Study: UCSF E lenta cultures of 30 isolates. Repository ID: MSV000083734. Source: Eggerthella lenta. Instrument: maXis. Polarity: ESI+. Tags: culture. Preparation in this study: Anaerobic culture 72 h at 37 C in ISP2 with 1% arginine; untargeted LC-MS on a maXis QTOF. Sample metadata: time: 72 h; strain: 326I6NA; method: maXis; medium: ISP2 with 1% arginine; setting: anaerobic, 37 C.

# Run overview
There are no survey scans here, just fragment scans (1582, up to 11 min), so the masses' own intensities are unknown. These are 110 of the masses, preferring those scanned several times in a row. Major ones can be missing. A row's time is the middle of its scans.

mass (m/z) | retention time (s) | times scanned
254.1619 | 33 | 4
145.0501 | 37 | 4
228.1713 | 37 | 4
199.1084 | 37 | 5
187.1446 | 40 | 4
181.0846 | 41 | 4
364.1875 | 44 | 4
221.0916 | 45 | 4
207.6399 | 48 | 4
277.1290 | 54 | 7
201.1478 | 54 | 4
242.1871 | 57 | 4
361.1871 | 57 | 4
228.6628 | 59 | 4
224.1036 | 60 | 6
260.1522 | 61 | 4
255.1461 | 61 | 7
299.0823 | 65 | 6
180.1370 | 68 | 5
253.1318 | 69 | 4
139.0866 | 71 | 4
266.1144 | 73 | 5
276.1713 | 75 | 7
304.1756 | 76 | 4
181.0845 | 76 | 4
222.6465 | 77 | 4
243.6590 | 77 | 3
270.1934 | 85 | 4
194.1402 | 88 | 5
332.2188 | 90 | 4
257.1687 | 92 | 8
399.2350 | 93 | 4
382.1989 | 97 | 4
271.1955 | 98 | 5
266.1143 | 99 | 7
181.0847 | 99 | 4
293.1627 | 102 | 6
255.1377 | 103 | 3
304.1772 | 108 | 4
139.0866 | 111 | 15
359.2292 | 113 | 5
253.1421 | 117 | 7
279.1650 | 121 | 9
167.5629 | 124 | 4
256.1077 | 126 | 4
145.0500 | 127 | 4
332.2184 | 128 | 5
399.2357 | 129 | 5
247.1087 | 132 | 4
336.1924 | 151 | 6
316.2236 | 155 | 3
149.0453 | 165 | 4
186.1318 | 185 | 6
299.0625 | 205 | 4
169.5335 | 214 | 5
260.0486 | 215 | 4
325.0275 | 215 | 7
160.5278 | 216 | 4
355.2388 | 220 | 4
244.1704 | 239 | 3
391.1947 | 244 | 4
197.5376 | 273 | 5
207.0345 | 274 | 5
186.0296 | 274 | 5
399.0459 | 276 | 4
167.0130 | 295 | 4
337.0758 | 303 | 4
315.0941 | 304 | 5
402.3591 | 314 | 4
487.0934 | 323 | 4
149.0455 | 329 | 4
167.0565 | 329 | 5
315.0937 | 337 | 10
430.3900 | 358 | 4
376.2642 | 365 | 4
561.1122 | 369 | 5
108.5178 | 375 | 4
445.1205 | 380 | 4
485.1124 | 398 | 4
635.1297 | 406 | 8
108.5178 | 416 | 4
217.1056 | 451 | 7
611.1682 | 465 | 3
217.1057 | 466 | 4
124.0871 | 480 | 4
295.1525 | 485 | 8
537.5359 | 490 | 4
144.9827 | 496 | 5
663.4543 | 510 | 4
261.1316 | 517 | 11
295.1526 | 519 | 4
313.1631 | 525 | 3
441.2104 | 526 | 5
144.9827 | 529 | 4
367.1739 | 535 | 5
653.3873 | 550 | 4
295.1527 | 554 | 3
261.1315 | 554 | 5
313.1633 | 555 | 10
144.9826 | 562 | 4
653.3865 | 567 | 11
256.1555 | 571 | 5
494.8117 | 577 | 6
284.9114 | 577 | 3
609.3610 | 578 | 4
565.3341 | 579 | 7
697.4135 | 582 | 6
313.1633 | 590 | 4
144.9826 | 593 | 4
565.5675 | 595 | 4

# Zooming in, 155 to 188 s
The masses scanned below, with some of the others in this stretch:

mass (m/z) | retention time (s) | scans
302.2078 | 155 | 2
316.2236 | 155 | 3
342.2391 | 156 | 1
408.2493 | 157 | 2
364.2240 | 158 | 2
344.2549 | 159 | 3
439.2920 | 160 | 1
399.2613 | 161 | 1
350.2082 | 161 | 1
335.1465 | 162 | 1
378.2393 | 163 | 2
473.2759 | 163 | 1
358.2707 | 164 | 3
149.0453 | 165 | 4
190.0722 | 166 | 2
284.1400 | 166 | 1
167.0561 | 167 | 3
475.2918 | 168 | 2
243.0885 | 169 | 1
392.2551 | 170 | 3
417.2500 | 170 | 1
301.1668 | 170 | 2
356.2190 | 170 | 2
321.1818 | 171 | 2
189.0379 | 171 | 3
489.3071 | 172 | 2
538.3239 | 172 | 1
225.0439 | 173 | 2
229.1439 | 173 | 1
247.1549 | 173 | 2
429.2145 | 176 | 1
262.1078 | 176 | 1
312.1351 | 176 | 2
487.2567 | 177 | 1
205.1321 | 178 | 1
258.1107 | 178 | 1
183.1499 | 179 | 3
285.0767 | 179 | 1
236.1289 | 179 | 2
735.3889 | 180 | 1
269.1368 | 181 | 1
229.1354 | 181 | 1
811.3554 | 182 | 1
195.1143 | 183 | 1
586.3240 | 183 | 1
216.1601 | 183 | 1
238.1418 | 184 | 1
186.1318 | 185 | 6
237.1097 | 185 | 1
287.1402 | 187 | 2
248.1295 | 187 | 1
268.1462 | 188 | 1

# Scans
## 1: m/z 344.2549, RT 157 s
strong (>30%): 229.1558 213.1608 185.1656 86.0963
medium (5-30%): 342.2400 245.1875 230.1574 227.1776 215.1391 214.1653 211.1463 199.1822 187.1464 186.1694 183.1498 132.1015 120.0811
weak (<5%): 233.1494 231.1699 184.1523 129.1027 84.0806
Ion C17H34N3O4+, likely [M+H]+ of C17H33N3O4; structure open. (p = 0.99).
Annotated peaks: 245.1875 C12H25N2O3+ loss of C5H9NO; 233.1494 C10H21N2O4+; 229.1558 C11H21N2O3+; 215.1391 C10H19N2O3+; 213.1608 C11H21N2O2+; 185.1656 C10H21N2O+; 183.1498 C10H19N2O+; 132.1015 C6H14NO2+; 129.1027 C6H13N2O+; 120.0811 C8H10N+; 86.0963 C5H12N+

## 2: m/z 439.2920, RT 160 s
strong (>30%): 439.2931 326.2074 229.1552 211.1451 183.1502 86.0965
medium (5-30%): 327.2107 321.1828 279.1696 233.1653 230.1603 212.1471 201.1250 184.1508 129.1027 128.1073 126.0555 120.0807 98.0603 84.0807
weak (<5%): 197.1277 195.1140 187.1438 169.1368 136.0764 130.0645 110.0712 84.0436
Ion C22H39N4O5+, likely [M+H]+ of C22H38N4O5; structure open. (p = 0.95).
Ranked candidates for C22H38N4O5 [M+H]+: CC(C)CC(N)C(=O)N1CCCC1C(=O)N1CCCC1C(=O)NC(CC(C)C)C(=O)O: 0.09; CCC(C)C(N)C(=O)N1CCCC1C(=O)N1CCCC1C(=O)NC(CC(C)C)C(=O)O (in silico): 0.07; CCC(C)C(NC(=O)C1CCCN1C(=O)C1CCCN1C(=O)C(N)CC(C)C)C(=O)O (in silico): 0.04; CCC(C)C(N)C(=O)N1CCCC1C(=O)N1CCCC1C(=O)NC(C(=O)O)C(C)CC (in silico): 0.04; other: 0.76
Annotated peaks: 439.2931 precursor; 326.2074 C16H28N3O4+; 321.1828 C17H25N2O4+; 279.1696 C15H23N2O3+; 233.1653 C14H21N2O+; 229.1552 C11H21N2O3+; 211.1451 C11H19N2O2+; 201.1250 C9H17N2O3+; 197.1277 C10H17N2O2+; 195.1140 C10H15N2O2+; 187.1438 C9H19N2O2+; 183.1502 C10H19N2O+; 136.0764 C8H10NO+; 129.1027 C6H13N2O+; 128.1073 C7H14NO+; 126.0555 C6H8NO2+; 120.0807 C8H10N+; 110.0712 C5H8N3+; 98.0603 C5H8NO+; 86.0965 C5H12N+; 84.0807 C5H10N+; 84.0436 C4H6NO+

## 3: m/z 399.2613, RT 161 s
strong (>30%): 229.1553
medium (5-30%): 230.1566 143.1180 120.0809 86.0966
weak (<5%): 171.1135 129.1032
Ion C19H35N4O5+, likely [M+H]+ of C19H34N4O5; structure open. (p = 0.98).
Annotated peaks: 229.1553 C11H21N2O3+; 171.1135 C8H15N2O2+; 143.1180 C7H15N2O+; 129.1032 C6H13N2O+; 120.0809 C8H10N+; 86.0966 C5H12N+

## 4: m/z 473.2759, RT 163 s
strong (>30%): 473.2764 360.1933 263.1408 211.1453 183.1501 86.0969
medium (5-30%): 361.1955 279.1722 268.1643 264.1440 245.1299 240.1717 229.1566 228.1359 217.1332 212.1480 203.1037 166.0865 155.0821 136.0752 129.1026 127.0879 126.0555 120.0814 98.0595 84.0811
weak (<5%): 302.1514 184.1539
Ion C25H37N4O5+, likely [M+H]+ of C25H36N4O5; structure open. (p = 0.97).
Ranked candidates for C25H36N4O5 [M+H]+: CC(C)CC(N)C(=O)N1CCCC1C(=O)N1CCCC1C(=O)NC(Cc1ccccc1)C(=O)O (in silico): 0.09; CCC(C)C(N)C(=O)N1CCCC1C(=O)N1CCCC1C(=O)NC(Cc1ccccc1)C(=O)O (in silico): 0.04; other: 0.87
Annotated peaks: 473.2764 precursor; 360.1933 C19H26N3O4+; 302.1514 C16H20N3O3+; 279.1722 C15H23N2O3+; 263.1408 C14H19N2O3+; 245.1299 C14H17N2O2+; 240.1717 C12H22N3O2+; 229.1566 C14H19N3+•; 217.1332 C13H17N2O+; 211.1453 C11H19N2O2+; 203.1037 C8H15N2O4+; 183.1501 C10H19N2O+; 166.0865 C9H12NO2+; 155.0821 C7H11N2O2+; 136.0752 C8H10NO+; 129.1026 C6H13N2O+; 126.0555 C6H8NO2+; 120.0814 C8H10N+; 98.0595 C5H8NO+; 86.0969 C5H12N+; 84.0811 C5H10N+

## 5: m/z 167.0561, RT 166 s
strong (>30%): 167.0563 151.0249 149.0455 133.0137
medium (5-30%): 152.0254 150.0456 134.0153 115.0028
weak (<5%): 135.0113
Ion formula C6H15OS2+; adduct and structure open. Another ion of the same compound would help confirm this. (p = 0.92).
Annotated peaks: 167.0563 precursor; 151.0249 C5H11OS2+ loss of CH4; 149.0455 C6H13S2+ loss of H2O; 133.0137 C5H9S2+

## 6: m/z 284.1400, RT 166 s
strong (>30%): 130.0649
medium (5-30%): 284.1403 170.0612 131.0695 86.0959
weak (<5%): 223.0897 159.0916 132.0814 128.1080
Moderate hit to cyclo(L-Trp-L-Pro), O=C1NC(Cc2c[nH]c3ccccc23)C(=O)N2CCCC12; C16H17N3O2 as [M+H]+. The formula is firmer than the structure.
Annotated peaks: 284.1403 precursor; 170.0612 C11H8NO+; 159.0916 C10H11N2+; 132.0814 C9H10N+; 130.0649 C9H8N+

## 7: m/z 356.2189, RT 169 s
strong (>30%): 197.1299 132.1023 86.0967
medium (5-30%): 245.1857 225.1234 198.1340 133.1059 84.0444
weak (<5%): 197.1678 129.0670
Ion formula C17H30N3O5+; adduct and structure open. (p = 1.00).
Annotated peaks: 245.1857 C12H25N2O3+; 225.1234 C11H17N2O3+; 197.1299 C10H17N2O2+; 132.1023 C6H14NO2+; 129.0670 C5H9N2O2+; 86.0967 C5H12N+; 84.0444 C4H6NO+

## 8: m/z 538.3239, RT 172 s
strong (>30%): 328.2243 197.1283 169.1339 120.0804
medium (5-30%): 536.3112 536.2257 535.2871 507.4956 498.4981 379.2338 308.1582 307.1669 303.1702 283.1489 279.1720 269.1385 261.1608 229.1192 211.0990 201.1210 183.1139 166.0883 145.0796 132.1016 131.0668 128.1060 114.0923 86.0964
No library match. No formula scored well. Low-mass fragments fit 120.0804 C8H10N+, 114.0923 C6H12NO+, 86.0964 C5H12N+. Possible markers: 120.0804 (phenylalanine immonium), 86.0964 (leucine or isoleucine immonium).

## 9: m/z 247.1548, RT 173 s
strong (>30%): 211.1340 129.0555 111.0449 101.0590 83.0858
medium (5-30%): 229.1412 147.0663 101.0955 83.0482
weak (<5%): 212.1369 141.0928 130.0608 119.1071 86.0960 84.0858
Ion C12H23O5+, likely [M+H]+ of C12H22O5; structure open. (p = 0.97).
Ranked candidates for C12H22O5 [M+H]+: 6-(6-hydroxyhexoxy)-6-oxohexanoic acid, O=C(O)CCCCC(=O)OCCCCCCO (in silico): 0.06; 6-(3-hydroxyhexoxy)-6-oxohexanoic acid, CCCC(O)CCOC(=O)CCCCC(=O)O: 0.06; 6-(4-hydroxyhexoxy)-6-oxohexanoic acid, CCC(O)CCCOC(=O)CCCCC(=O)O: 0.04; 6-(2-hydroxyhexoxy)-6-oxohexanoic acid, CCCCC(O)COC(=O)CCCCC(=O)O: 0.04; other: 0.80
Annotated peaks: 211.1340 C12H19O3+ loss of 2 H2O; 147.0663 C6H11O4+; 129.0555 C6H9O3+; 111.0449 C6H7O2+; 101.0955 C6H13O+; 101.0590 C5H9O2+; 83.0858 C6H11+

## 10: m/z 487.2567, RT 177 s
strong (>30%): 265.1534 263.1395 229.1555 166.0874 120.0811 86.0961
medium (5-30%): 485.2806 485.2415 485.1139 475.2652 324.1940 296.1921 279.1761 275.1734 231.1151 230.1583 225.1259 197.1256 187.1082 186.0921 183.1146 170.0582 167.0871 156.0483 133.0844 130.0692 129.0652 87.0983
Best ion formula, uncertain: C25H35N4O6+. (p = 0.60).
Annotated peaks: 279.1761 C20H23O+; 263.1395 C14H19N2O3+; 229.1555 C11H21N2O3+; 197.1256 C5H17N4O4+; 187.1082 C8H15N2O3+; 186.0921 C12H12NO+; 166.0874 C9H12NO2+; 129.0652 C5H9N2O2+; 120.0811 C8H10N+; 86.0961 C5H12N+

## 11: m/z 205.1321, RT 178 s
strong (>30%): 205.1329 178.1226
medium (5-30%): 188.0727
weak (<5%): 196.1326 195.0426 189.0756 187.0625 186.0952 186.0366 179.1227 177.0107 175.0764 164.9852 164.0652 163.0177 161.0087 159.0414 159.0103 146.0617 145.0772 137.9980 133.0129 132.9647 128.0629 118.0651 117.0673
Ion formula C10H18N2NaO+; adduct and structure open. A better scan would help confirm this.

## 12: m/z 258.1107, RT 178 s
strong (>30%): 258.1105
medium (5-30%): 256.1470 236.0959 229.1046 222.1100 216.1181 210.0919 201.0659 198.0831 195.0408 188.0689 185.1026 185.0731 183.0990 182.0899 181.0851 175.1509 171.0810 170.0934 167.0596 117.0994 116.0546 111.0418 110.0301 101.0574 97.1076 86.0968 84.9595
Best ion formula, uncertain: C13H17NNaO3+. Another ion of the same compound would help confirm this.

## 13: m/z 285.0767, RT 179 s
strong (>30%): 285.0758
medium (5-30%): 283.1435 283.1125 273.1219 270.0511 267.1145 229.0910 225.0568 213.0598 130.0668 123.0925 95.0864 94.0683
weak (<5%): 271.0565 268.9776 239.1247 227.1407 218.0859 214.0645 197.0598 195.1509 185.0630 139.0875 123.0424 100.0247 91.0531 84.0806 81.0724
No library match. No formula scored well. Low-mass fragments fit 139.0875 C7H11N2O+, 123.0925 C7H11N2+, 84.0806 C5H10N+. Possible markers: 84.0806 (lysine or pipecolate immonium).

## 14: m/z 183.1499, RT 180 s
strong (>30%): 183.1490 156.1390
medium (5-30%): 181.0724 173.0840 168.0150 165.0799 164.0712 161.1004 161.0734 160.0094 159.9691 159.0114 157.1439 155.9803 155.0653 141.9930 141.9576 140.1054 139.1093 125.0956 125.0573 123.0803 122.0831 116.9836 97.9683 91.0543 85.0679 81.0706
Best ion formula, uncertain: C10H19N2O+. (p = 0.65).
Annotated peaks: 183.1490 precursor; 156.1390 C9H18NO+ loss of HCN; 125.0956 C8H13O+ loss of C2H6N2; 123.0803 C8H11O+ loss of C2H8N2; 91.0543 C7H7+; 81.0706 C6H9+

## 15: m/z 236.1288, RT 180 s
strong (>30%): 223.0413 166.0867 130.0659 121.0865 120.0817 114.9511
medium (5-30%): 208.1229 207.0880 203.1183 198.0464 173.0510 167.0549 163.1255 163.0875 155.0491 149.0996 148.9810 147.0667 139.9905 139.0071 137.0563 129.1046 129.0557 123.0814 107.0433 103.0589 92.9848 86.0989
Ion C13H18NO3+, likely [M+H]+ of C13H17NO3; structure open. Some main peaks are unassigned, so the spectrum may be mixed.

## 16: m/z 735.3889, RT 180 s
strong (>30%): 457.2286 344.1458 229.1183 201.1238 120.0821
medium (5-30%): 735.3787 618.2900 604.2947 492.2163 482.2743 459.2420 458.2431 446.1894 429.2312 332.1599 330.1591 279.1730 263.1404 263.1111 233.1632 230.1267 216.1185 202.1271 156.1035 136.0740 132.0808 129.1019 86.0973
Ion C35H55N6O11+, likely [M+H]+ of C35H54N6O11; structure open. A better scan would help confirm this. (p = 0.72).
Annotated peaks: 459.2420 C15H35N6O10+; 458.2431 C23H32N5O5+; 446.1894 C17H28N5O9+; 263.1404 C14H19N2O3+; 263.1111 C7H15N6O5+; 229.1183 C10H17N2O4+; 201.1238 C9H17N2O3+; 132.0808 C9H10N+; 129.1019 C6H13N2O+; 86.0973 C5H12N+

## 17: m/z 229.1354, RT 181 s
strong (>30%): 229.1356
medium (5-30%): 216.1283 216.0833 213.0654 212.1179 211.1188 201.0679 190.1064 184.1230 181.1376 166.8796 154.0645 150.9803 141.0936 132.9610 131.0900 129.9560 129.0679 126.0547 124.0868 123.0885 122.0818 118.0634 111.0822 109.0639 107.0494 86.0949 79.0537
Best ion formula, uncertain: C14H17N2O+. A better scan would help confirm this.

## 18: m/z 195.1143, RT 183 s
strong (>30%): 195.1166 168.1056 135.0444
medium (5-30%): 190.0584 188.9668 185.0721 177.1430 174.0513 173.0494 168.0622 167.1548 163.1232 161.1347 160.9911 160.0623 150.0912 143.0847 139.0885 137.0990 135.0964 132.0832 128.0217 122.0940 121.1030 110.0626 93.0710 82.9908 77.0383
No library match. No formula scored well. Low-mass fragments fit 163.1232 C10H15N2+, 93.0710 C7H9+, 77.0383 C6H5+.

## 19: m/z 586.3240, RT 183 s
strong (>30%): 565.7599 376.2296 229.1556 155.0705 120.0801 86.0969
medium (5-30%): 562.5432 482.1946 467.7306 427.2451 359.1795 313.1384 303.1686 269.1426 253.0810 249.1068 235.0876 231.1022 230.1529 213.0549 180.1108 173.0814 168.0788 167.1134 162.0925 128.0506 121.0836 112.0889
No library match. No formula scored well. Low-mass fragments fit 128.0506 C9H6N+, 86.0969 C5H12N+. Possible markers: 86.0969 (leucine or isoleucine immonium).

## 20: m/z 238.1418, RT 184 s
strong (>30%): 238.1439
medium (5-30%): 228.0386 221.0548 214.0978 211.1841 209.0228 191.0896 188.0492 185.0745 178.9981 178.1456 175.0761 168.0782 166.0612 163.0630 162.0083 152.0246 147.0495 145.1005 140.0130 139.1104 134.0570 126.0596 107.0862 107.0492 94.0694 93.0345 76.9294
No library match. No formula scored well.

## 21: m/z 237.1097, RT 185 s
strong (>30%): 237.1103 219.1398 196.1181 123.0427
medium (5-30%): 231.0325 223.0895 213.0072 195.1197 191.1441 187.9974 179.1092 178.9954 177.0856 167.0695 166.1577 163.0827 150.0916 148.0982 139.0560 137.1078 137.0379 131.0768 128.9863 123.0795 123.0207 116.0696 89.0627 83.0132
Best ion formula, uncertain: C11H18NaO4+. A better scan would help confirm this. Some main peaks are unassigned, so the spectrum may be mixed.

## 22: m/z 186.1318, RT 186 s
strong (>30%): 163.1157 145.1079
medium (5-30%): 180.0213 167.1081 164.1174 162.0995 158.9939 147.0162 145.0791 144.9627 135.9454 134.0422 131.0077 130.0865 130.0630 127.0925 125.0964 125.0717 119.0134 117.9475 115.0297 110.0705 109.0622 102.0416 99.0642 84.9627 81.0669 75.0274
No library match. No formula scored well.

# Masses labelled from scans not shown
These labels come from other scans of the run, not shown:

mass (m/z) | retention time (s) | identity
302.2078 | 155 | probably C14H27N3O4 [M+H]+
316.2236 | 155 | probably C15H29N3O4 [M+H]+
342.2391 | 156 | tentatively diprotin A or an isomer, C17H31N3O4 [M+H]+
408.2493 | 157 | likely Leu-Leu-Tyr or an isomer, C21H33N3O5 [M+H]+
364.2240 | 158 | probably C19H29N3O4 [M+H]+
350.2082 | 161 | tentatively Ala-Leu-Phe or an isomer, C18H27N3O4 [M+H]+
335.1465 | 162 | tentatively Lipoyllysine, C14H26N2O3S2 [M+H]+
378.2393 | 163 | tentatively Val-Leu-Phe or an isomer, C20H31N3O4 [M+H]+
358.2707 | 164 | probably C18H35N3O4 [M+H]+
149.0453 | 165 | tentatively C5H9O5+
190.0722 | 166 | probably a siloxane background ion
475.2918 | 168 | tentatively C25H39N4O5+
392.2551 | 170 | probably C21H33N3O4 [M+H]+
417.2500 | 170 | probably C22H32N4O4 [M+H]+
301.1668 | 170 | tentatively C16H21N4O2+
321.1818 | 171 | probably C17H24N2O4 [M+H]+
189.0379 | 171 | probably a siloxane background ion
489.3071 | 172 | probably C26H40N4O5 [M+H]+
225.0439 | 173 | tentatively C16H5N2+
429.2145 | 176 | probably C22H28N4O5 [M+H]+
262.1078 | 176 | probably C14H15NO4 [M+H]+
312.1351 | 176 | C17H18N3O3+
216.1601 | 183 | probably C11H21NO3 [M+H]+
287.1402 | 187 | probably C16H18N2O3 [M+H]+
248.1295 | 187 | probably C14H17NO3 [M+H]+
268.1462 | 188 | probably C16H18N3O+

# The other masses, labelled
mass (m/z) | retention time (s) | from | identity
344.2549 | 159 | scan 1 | probably C17H33N3O4 [M+H]+
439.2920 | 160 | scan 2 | probably C22H38N4O5 [M+H]+
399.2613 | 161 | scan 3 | probably C19H34N4O5 [M+H]+
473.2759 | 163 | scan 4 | probably C25H36N4O5 [M+H]+
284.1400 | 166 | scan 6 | tentatively cyclo(L-Trp-L-Pro) or an isomer, C16H17N3O2 [M+H]+
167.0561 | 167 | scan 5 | probably C6H15OS2+
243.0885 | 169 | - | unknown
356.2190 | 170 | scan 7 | C17H30N3O5+
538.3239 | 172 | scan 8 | unknown
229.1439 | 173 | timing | probably [M+H-H2O]+ of the molecule that gives 247.1549 (C12H22O5)
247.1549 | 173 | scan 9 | probably C12H22O5 [M+H]+
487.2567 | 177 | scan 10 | tentatively C25H35N4O6+
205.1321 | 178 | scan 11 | probably C10H18N2NaO+
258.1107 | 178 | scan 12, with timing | probably [M+Na]+ of the molecule that gives 236.1289 (C13H17NO3)
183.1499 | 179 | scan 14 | tentatively C10H19N2O+
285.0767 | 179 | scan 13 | unknown
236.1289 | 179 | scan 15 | probably C13H17NO3 [M+H]+ (the spectrum may be mixed)
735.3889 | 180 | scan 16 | probably C35H54N6O11 [M+H]+
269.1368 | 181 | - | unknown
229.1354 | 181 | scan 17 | tentatively C14H17N2O+
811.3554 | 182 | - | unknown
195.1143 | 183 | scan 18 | unknown
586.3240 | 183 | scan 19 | unknown
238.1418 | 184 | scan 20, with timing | probably [M+Na]+ of the molecule that gives 216.1601 (C11H21NO3)
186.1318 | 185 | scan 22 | unknown
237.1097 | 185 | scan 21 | tentatively C11H18NaO4+ (the spectrum may be mixed)

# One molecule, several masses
- At 173 s, 2 masses probably come from one molecule, C12H22O5: 247.1549 [M+H]+ and 229.1439 [M+H-H2O]+.
- At 179 s, 2 masses probably come from one molecule, C13H17NO3: 236.1289 [M+H]+ and 258.1107 [M+Na]+.
- At 183 s, 2 masses probably come from one molecule, C11H21NO3: 216.1601 [M+H]+ and 238.1418 [M+Na]+.